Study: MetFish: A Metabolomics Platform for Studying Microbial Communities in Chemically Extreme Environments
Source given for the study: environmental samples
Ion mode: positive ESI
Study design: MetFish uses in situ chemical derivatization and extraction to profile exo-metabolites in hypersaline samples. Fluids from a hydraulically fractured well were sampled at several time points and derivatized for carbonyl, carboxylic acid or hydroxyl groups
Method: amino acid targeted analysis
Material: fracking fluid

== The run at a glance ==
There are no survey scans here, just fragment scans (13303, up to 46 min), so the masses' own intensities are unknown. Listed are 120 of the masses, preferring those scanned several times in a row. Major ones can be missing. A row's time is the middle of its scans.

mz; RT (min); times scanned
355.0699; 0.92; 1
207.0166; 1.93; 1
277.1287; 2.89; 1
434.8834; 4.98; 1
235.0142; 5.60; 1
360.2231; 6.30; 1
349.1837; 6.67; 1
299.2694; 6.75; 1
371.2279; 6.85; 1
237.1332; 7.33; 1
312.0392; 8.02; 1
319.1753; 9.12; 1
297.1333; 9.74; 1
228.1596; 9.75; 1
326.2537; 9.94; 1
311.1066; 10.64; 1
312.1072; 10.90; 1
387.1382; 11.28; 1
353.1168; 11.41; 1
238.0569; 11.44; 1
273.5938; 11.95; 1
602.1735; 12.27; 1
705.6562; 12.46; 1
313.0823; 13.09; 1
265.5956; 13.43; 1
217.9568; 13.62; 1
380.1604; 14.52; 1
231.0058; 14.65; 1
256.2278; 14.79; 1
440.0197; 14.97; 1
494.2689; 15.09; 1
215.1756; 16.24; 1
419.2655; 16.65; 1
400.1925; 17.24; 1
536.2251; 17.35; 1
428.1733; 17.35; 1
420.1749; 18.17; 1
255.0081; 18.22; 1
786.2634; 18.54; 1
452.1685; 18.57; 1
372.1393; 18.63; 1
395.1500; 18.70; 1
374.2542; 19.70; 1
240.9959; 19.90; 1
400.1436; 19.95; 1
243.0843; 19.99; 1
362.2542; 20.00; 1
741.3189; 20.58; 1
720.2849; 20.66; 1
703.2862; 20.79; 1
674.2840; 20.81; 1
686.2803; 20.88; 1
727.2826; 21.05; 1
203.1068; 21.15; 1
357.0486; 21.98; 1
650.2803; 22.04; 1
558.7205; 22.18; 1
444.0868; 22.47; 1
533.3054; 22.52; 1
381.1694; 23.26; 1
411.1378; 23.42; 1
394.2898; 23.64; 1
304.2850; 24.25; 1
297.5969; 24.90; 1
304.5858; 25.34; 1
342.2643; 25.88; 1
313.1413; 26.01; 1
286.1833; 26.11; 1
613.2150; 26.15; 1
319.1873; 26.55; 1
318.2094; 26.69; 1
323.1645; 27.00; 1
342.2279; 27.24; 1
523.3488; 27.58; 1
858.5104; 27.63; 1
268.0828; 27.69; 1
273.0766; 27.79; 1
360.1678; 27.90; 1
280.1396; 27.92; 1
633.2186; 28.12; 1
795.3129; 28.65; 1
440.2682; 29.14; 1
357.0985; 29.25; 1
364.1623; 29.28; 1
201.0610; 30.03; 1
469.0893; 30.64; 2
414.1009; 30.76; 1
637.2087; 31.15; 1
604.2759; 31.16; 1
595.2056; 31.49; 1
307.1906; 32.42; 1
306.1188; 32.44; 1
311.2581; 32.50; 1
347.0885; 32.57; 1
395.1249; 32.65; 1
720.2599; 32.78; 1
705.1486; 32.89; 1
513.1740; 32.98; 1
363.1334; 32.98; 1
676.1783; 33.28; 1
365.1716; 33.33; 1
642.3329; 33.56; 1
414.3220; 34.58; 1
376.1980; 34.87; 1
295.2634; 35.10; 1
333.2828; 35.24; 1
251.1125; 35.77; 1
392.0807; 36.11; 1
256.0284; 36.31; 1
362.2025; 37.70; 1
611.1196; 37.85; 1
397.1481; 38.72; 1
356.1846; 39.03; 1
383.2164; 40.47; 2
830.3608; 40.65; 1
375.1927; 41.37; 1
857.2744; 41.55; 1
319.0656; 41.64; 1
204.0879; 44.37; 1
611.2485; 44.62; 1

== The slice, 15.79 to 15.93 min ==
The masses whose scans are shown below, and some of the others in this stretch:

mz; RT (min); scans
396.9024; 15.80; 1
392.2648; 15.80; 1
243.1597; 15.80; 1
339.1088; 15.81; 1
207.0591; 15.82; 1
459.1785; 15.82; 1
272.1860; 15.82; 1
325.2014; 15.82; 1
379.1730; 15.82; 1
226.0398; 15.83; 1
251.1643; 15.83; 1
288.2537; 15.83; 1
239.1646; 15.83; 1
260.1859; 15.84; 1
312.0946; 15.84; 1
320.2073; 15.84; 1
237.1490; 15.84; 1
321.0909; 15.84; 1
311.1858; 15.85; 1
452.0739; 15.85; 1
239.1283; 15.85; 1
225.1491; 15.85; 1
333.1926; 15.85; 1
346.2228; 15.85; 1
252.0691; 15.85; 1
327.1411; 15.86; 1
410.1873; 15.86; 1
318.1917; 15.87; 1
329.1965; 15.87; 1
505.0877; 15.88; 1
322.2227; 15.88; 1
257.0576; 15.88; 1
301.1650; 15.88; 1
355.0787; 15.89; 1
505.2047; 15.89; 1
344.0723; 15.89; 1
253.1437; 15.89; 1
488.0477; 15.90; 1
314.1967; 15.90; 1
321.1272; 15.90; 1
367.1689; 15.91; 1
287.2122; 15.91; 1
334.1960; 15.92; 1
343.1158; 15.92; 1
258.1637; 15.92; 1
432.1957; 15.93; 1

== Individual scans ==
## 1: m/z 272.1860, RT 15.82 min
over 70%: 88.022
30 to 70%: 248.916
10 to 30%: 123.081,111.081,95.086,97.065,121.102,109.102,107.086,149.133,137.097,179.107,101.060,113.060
C14H26NO4+; most likely C14H22O4 as [M+NH4]+. No structure assigned. Estimated probability 0.75.
Peaks: m/z 95.086 C7H11+ (C7H15NO4 lost) | m/z 97.065 C6H9O+ (C8H17NO3 lost) | m/z 101.060 C5H9O2+ (C9H17NO2 lost) | m/z 107.086 C8H11+ (C6H15NO4 lost) | m/z 109.102 C8H13+ (C6H13NO4 lost) | m/z 111.081 C7H11O+ (C7H15NO3 lost) | m/z 113.060 C6H9O2+ (C8H17NO2 lost) | m/z 121.102 C9H13+ (C5H13NO4 lost) | m/z 123.081 C8H11O+ (C6H15NO3 lost) | m/z 137.097 C9H13O+ (C5H13NO3 lost) | m/z 149.133 C11H17+ (C3H9NO4 lost) | m/z 179.107 C11H15O2+

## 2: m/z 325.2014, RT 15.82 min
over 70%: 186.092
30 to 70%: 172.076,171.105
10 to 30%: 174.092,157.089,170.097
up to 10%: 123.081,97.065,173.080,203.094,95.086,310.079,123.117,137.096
Small ions: 123.117 C9H15+, 123.081 C8H11O+, 97.065 C6H9O+, 95.086 C7H11+.

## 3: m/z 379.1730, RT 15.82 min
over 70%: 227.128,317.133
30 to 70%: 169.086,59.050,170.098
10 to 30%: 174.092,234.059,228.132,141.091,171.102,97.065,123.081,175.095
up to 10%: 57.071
Best ion formula, uncertain: C18H28NaO7+. This ion alone may not settle the call. Estimated probability 0.77.
Peaks: m/z 57.071 C4H9+ | m/z 59.050 C3H7O+ | m/z 97.065 C6H9O+ | m/z 123.081 C8H11O+ | m/z 141.091 C8H13O2+ | m/z 169.086 C9H13O3+ | m/z 227.128 C12H19O4+ (C6H9NaO3 lost)

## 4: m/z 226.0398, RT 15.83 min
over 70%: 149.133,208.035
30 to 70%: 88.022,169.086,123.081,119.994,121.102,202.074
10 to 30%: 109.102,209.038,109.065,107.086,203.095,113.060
Small ions: 109.065 C7H9O+.

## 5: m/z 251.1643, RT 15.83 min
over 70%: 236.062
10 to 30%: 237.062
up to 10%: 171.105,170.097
Ion formula C15H23O3+; adduct and structure open. This ion alone may not settle the call.

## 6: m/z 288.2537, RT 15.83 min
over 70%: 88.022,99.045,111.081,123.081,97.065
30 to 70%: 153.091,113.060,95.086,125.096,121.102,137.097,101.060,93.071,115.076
Best ion formula, uncertain: C16H34NO3+. Estimated probability 0.54.
Peaks: m/z 93.071 C7H9+ | m/z 95.086 C7H11+ | m/z 97.065 C6H9O+ | m/z 99.045 C5H7O2+ | m/z 101.060 C5H9O2+ (C11H25NO lost) | m/z 111.081 C7H11O+ | m/z 113.060 C6H9O2+ | m/z 115.076 C6H11O2+ (C10H23NO lost) | m/z 121.102 C9H13+ | m/z 123.081 C8H11O+ | m/z 125.096 C8H13O+ | m/z 137.097 C9H13O+ | m/z 153.091 C9H13O2+

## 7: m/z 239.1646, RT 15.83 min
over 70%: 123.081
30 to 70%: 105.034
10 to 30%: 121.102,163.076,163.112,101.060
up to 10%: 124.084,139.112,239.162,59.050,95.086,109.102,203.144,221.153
C14H23O3+; most likely C14H22O3 as [M+H]+. No structure assigned. Estimated probability 0.90.
Peaks: m/z 59.050 C3H7O+ (C11H16O2 lost) | m/z 95.086 C7H11+ (C7H12O3 lost) | m/z 101.060 C5H9O2+ (C9H14O lost) | m/z 105.034 C7H5O+ | m/z 109.102 C8H13+ (C6H10O3 lost) | m/z 121.102 C9H13+ (C5H10O3 lost) | m/z 123.081 C8H11O+ (C6H12O2 lost) | m/z 139.112 C9H15O+ (C5H8O2 lost) | m/z 163.112 C11H15O+ (C3H8O2 lost) | m/z 203.144 C14H19O+ (2 H2O lost)

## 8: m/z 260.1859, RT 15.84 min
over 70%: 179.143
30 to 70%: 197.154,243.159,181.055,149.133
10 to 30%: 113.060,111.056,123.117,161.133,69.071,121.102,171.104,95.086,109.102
Ion formula C13H26NO4+; adduct and structure open. Estimated probability 1.00.
Peaks: m/z 69.071 C5H9+ (C8H17NO4 lost) | m/z 95.086 C7H11+ (C6H15NO4 lost) | m/z 109.102 C8H13+ (C5H13NO4 lost) | m/z 113.060 C6H9O2+ (C7H17NO2 lost) | m/z 121.102 C9H13+ | m/z 123.117 C9H15+ (C4H11NO4 lost) | m/z 149.133 C11H17+ | m/z 161.133 C12H17+ | m/z 179.143 C12H19O+ | m/z 197.154 C12H21O2+ (CH5NO2 lost) | m/z 243.159 C13H23O4+ (NH3 lost)

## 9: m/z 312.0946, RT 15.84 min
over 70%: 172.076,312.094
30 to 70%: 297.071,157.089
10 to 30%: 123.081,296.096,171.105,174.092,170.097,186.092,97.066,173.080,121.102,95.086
Small ions: 123.081 C8H11O+, 121.102 C9H13+, 97.066 C6H9O+, 95.086 C7H11+.

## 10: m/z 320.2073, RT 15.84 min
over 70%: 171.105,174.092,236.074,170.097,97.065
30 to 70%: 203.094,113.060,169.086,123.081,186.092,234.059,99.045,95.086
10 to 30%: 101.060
Best ion formula, uncertain: C15H30NO6+. Estimated probability 0.53.
Peaks: m/z 95.086 C7H11+ | m/z 97.065 C6H9O+ | m/z 99.045 C5H7O2+ | m/z 101.060 C5H9O2+ | m/z 113.060 C6H9O2+ | m/z 123.081 C8H11O+ | m/z 169.086 C9H13O3+

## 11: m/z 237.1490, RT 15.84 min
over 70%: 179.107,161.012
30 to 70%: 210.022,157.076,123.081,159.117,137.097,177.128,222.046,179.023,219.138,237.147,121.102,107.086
Ion formula C14H21O3+; adduct and structure open. Estimated probability 0.99.
Peaks: m/z 107.086 C8H11+ (C6H10O3 lost) | m/z 121.102 C9H13+ (C5H8O3 lost) | m/z 123.081 C8H11O+ (C6H10O2 lost) | m/z 137.097 C9H13O+ (C5H8O2 lost) | m/z 159.117 C12H15+ (C2H6O3 lost) | m/z 177.128 C12H17O+ (C2H4O2 lost) | m/z 179.107 C11H15O2+ (C3H6O lost) | m/z 219.138 C14H19O2+ (H2O lost)

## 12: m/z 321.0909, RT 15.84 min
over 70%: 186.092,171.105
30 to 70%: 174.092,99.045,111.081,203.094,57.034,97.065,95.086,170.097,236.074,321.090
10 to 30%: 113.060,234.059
C15H17N2O4S+; most likely C15H16N2O4S as [M+H]+. No structure assigned. Estimated probability 0.97. Class: Naphthalenes.
Peaks: m/z 57.034 C3H5O+ | m/z 95.086 C7H11+ | m/z 97.065 C6H9O+ | m/z 99.045 C5H7O2+ | m/z 111.081 C7H11O+ | m/z 113.060 C6H9O2+ | m/z 186.092 C12H12NO+ (C3H5NO3S lost) | m/z 203.094 C12H13NO2+• | m/z 234.059 C12H12NO2S+ (C3H5NO2 lost) | m/z 236.074 C12H14NO2S+ (C3H3NO2 lost) | m/z 321.090 C15H17N2O4S+ precursor

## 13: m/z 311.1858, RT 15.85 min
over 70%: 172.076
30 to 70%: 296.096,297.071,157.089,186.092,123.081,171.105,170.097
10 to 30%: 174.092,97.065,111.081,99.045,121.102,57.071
Best ion formula, uncertain: C17H27O5+. This spectrum alone may not be enough to confirm it. Much of the strong signal is not assigned to this ion.

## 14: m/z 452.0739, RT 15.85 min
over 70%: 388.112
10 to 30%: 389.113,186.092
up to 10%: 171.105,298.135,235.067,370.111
No confident match or formula.

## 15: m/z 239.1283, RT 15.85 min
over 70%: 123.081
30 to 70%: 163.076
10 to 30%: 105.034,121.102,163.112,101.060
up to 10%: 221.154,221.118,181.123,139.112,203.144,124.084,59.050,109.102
C13H19O4+; most likely C13H18O4 as [M+H]+. No structure assigned. Estimated probability 0.92. Class: Benzene and substituted derivatives.
Peaks: m/z 59.050 C3H7O+ (C10H12O3 lost) | m/z 101.060 C5H9O2+ (C8H10O2 lost) | m/z 105.034 C7H5O+ (C6H14O3 lost) | m/z 109.102 C8H13+ (C5H6O4 lost) | m/z 121.102 C9H13+ (C4H6O4 lost) | m/z 123.081 C8H11O+ (C5H8O3 lost) | m/z 139.112 C9H15O+ (C4H4O3 lost) | m/z 163.076 C10H11O2+ (C3H8O2 lost) | m/z 163.112 C11H15O+ (C2H4O3 lost) | m/z 181.123 C11H17O2+ (C2H2O2 lost) | m/z 221.118 C13H17O3+ (H2O lost)

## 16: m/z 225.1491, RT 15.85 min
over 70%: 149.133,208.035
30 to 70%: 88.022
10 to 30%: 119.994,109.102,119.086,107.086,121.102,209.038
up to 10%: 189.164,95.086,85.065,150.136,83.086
Ion formula C13H21O3+; adduct and structure open.

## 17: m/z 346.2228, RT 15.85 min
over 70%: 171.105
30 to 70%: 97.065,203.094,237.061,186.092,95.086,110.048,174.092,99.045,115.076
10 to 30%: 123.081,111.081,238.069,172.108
Best ion formula, uncertain: C17H32NO6+. This spectrum alone may not be enough to confirm it. Estimated probability 0.64.
Peaks: m/z 95.086 C7H11+ | m/z 97.065 C6H9O+ | m/z 99.045 C5H7O2+ | m/z 111.081 C7H11O+ | m/z 115.076 C6H11O2+ | m/z 123.081 C8H11O+ | m/z 186.092 C12H12NO+

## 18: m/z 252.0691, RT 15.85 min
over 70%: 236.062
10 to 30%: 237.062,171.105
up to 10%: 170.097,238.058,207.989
Best ion formula, uncertain: C12H14NO3S+. This ion alone may not settle the call.

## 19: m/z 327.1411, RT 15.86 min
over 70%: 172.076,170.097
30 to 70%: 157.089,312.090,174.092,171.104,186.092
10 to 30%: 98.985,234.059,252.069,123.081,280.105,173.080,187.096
Best ion formula, uncertain: C14H24NaO7+. This spectrum alone may not be enough to confirm it. Much of the strong signal is not assigned to this ion.

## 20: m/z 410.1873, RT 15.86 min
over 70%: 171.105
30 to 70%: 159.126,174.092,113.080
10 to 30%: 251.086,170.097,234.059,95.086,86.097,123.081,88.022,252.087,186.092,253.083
Small ions: 123.081 C8H11O+, 95.086 C7H11+, 86.097 C5H12N+. Commonly read as 86.097 (leucine or isoleucine immonium), though other structures fit.

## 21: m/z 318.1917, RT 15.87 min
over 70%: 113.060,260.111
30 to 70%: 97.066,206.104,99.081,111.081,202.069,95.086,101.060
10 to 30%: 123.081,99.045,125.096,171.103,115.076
Best ion formula, uncertain: C15H28NO6+. Estimated probability 0.54.
Peaks: m/z 95.086 C7H11+ | m/z 97.066 C6H9O+ | m/z 99.045 C5H7O2+ | m/z 99.081 C6H11O+ | m/z 101.060 C5H9O2+ | m/z 111.081 C7H11O+ | m/z 113.060 C6H9O2+ | m/z 115.076 C6H11O2+ | m/z 123.081 C8H11O+ (C7H17NO5 lost) | m/z 125.096 C8H13O+ (C7H15NO5 lost) | m/z 206.104 C8H16NO5+ (C7H12O lost)

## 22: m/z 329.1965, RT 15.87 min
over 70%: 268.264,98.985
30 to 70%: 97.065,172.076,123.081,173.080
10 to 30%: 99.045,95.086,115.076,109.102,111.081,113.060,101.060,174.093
Best ion formula, uncertain: C17H29O6+.

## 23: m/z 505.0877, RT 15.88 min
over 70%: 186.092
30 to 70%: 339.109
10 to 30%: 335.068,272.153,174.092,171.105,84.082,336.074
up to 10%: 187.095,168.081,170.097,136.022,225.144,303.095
Small ions: 84.082 C5H10N+.

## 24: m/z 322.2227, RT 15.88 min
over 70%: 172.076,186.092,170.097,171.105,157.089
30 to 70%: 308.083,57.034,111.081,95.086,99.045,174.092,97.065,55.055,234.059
C15H32NO6+; most likely C15H31NO6 as [M+H]+. No structure assigned. A better scan would help confirm this. Estimated probability 0.79.
Peaks: m/z 55.055 C4H7+ | m/z 57.034 C3H5O+ | m/z 95.086 C7H11+ | m/z 97.065 C6H9O+ | m/z 99.045 C5H7O2+ | m/z 111.081 C7H11O+ | m/z 157.089 C11H11N+•
Possible structures for C15H31NO6 [M+H]+ (probability): CCCCCCOCCOCCOCCOCCOC(N)=O (in silico) (16%) | none of these (84%)

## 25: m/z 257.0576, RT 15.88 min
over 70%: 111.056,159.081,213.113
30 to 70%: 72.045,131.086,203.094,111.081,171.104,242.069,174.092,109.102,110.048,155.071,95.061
Precursor loses H3PO4 to 159.081. Small ions: 131.086 C10H11+, 111.081 C7H11O+, 111.056 C5H7N2O+, 109.102 C8H13+, 72.045 C3H6NO+.

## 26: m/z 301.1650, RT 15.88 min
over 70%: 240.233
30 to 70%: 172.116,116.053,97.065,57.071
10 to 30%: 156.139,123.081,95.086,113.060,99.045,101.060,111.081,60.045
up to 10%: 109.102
Small ions: 123.081 C8H11O+, 113.060 C6H9O2+, 111.081 C7H11O+, 109.102 C8H13+, 101.060 C5H9O2+, 99.045 C5H7O2+, 97.065 C6H9O+, 95.086 C7H11+, 60.045 C2H6NO+, 57.071 C4H9+.

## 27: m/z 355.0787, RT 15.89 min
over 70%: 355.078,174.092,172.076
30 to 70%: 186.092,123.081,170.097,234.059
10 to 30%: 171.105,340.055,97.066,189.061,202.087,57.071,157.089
Best formula C15H18N2O4S2 as [M+H]+; not identified further.
Peaks: m/z 57.071 C4H9+ | m/z 97.066 C6H9O+ | m/z 123.081 C8H11O+ | m/z 157.089 C11H11N+• | m/z 172.076 C11H10NO+ (C4H9NO3S2 lost) | m/z 186.092 C12H12NO+ (C3H7NO3S2 lost) | m/z 189.061 C11H11NS+• | m/z 202.087 C12H12NO2+ (C3H7NO2S2 lost) | m/z 234.059 C12H12NO2S+ (C3H7NO2S lost) | m/z 355.078 C15H19N2O4S2+ precursor

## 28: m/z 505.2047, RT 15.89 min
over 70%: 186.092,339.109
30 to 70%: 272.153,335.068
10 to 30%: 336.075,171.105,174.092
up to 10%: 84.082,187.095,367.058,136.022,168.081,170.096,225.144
Small ions: 84.082 C5H10N+.

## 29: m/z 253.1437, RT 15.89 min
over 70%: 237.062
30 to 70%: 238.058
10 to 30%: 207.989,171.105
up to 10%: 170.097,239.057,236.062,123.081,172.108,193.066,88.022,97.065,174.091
Best ion formula, uncertain: C14H21O4+. This spectrum alone may not be enough to confirm it.

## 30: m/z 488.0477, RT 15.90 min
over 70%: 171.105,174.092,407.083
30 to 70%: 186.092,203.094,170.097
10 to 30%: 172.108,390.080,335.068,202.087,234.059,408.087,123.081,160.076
Small ions: 123.081 C8H11O+.

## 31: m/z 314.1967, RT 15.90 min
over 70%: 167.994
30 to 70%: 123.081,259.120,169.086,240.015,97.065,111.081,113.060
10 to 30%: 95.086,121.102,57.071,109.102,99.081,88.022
Best ion formula, uncertain: C16H28NO5+. Estimated probability 0.61.
Peaks: m/z 57.071 C4H9+ | m/z 95.086 C7H11+ | m/z 97.065 C6H9O+ | m/z 99.081 C6H11O+ | m/z 109.102 C8H13+ | m/z 111.081 C7H11O+ | m/z 113.060 C6H9O2+ | m/z 121.102 C9H13+ (C7H15NO5 lost) | m/z 123.081 C8H11O+ (C8H17NO4 lost) | m/z 169.086 C9H13O3+ (C7H15NO2 lost)

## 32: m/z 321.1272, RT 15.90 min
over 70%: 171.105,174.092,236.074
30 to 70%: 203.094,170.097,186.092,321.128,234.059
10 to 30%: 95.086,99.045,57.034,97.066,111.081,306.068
Candidate ion formulas, none certain: C16H21N2O3S+ 0.72. Top candidate: [M+H]+ of C16H20N2O3S. If C16H21N2O3S+: assigned ions: 236.074 C12H14NO2S+, 234.059 C12H12NO2S+, 186.092 C12H12NO+, 111.081 C7H11O+, 99.045 C5H7O2+, 97.066 C6H9O+, 95.086 C7H11+, 57.034 C3H5O+.

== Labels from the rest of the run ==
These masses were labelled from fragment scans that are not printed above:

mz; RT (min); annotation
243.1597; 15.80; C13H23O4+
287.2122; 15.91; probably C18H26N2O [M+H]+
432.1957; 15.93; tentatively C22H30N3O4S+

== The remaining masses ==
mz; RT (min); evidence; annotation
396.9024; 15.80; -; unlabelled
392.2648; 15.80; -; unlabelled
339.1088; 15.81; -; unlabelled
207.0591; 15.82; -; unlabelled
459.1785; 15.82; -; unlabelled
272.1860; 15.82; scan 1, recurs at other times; probably C14H22O4 [M+NH4]+ (perhaps background, or a peak's tail)
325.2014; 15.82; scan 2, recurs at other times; unlabelled (perhaps background, or a peak's tail)
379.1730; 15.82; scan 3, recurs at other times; tentatively C18H28NaO7+ (perhaps background, or a peak's tail)
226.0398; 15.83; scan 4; unlabelled
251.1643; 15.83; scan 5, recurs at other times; probably C15H23O3+ (perhaps background, or a peak's tail)
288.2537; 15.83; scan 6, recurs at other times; tentatively C16H34NO3+ (perhaps background, or a peak's tail)
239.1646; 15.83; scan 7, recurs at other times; probably C14H22O3 [M+H]+ (perhaps background, or a peak's tail)
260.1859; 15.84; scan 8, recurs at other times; C13H26NO4+ (perhaps background, or a peak's tail)
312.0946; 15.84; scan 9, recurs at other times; unlabelled (perhaps background, or a peak's tail)
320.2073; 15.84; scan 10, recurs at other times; tentatively C15H30NO6+ (perhaps background, or a peak's tail)
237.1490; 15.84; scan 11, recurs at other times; C14H21O3+ (perhaps background, or a peak's tail)
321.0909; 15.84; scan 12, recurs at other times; probably C15H16N2O4S [M+H]+ (perhaps background, or a peak's tail)
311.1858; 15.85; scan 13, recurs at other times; tentatively C17H27O5+ (the spectrum may be mixed) (perhaps background, or a peak's tail)
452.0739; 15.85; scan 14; unlabelled
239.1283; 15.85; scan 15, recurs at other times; probably C13H18O4 [M+H]+ (perhaps background, or a peak's tail)
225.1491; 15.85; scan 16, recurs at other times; probably C13H21O3+ (perhaps background, or a peak's tail)
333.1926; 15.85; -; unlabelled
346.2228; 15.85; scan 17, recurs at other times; tentatively C17H32NO6+ (perhaps background, or a peak's tail)
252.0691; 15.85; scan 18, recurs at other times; tentatively C12H14NO3S+ (perhaps background, or a peak's tail)
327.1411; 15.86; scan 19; tentatively C14H24NaO7+ (the spectrum may be mixed)
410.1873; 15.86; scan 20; unlabelled
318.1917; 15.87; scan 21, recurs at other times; tentatively C15H28NO6+ (perhaps background, or a peak's tail)
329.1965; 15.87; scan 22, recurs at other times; tentatively C17H29O6+ (perhaps background, or a peak's tail)
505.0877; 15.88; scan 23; unlabelled
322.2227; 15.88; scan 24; probably C15H31NO6 [M+H]+
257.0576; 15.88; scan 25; unlabelled
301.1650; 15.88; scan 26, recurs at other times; unlabelled (perhaps background, or a peak's tail)
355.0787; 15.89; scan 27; probably C15H18N2O4S2 [M+H]+
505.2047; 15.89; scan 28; unlabelled
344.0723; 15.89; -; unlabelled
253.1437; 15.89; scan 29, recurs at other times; tentatively C14H21O4+ (perhaps background, or a peak's tail)
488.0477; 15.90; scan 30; unlabelled
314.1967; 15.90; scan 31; tentatively C16H28NO5+
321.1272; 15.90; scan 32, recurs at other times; unlabelled (perhaps background, or a peak's tail)
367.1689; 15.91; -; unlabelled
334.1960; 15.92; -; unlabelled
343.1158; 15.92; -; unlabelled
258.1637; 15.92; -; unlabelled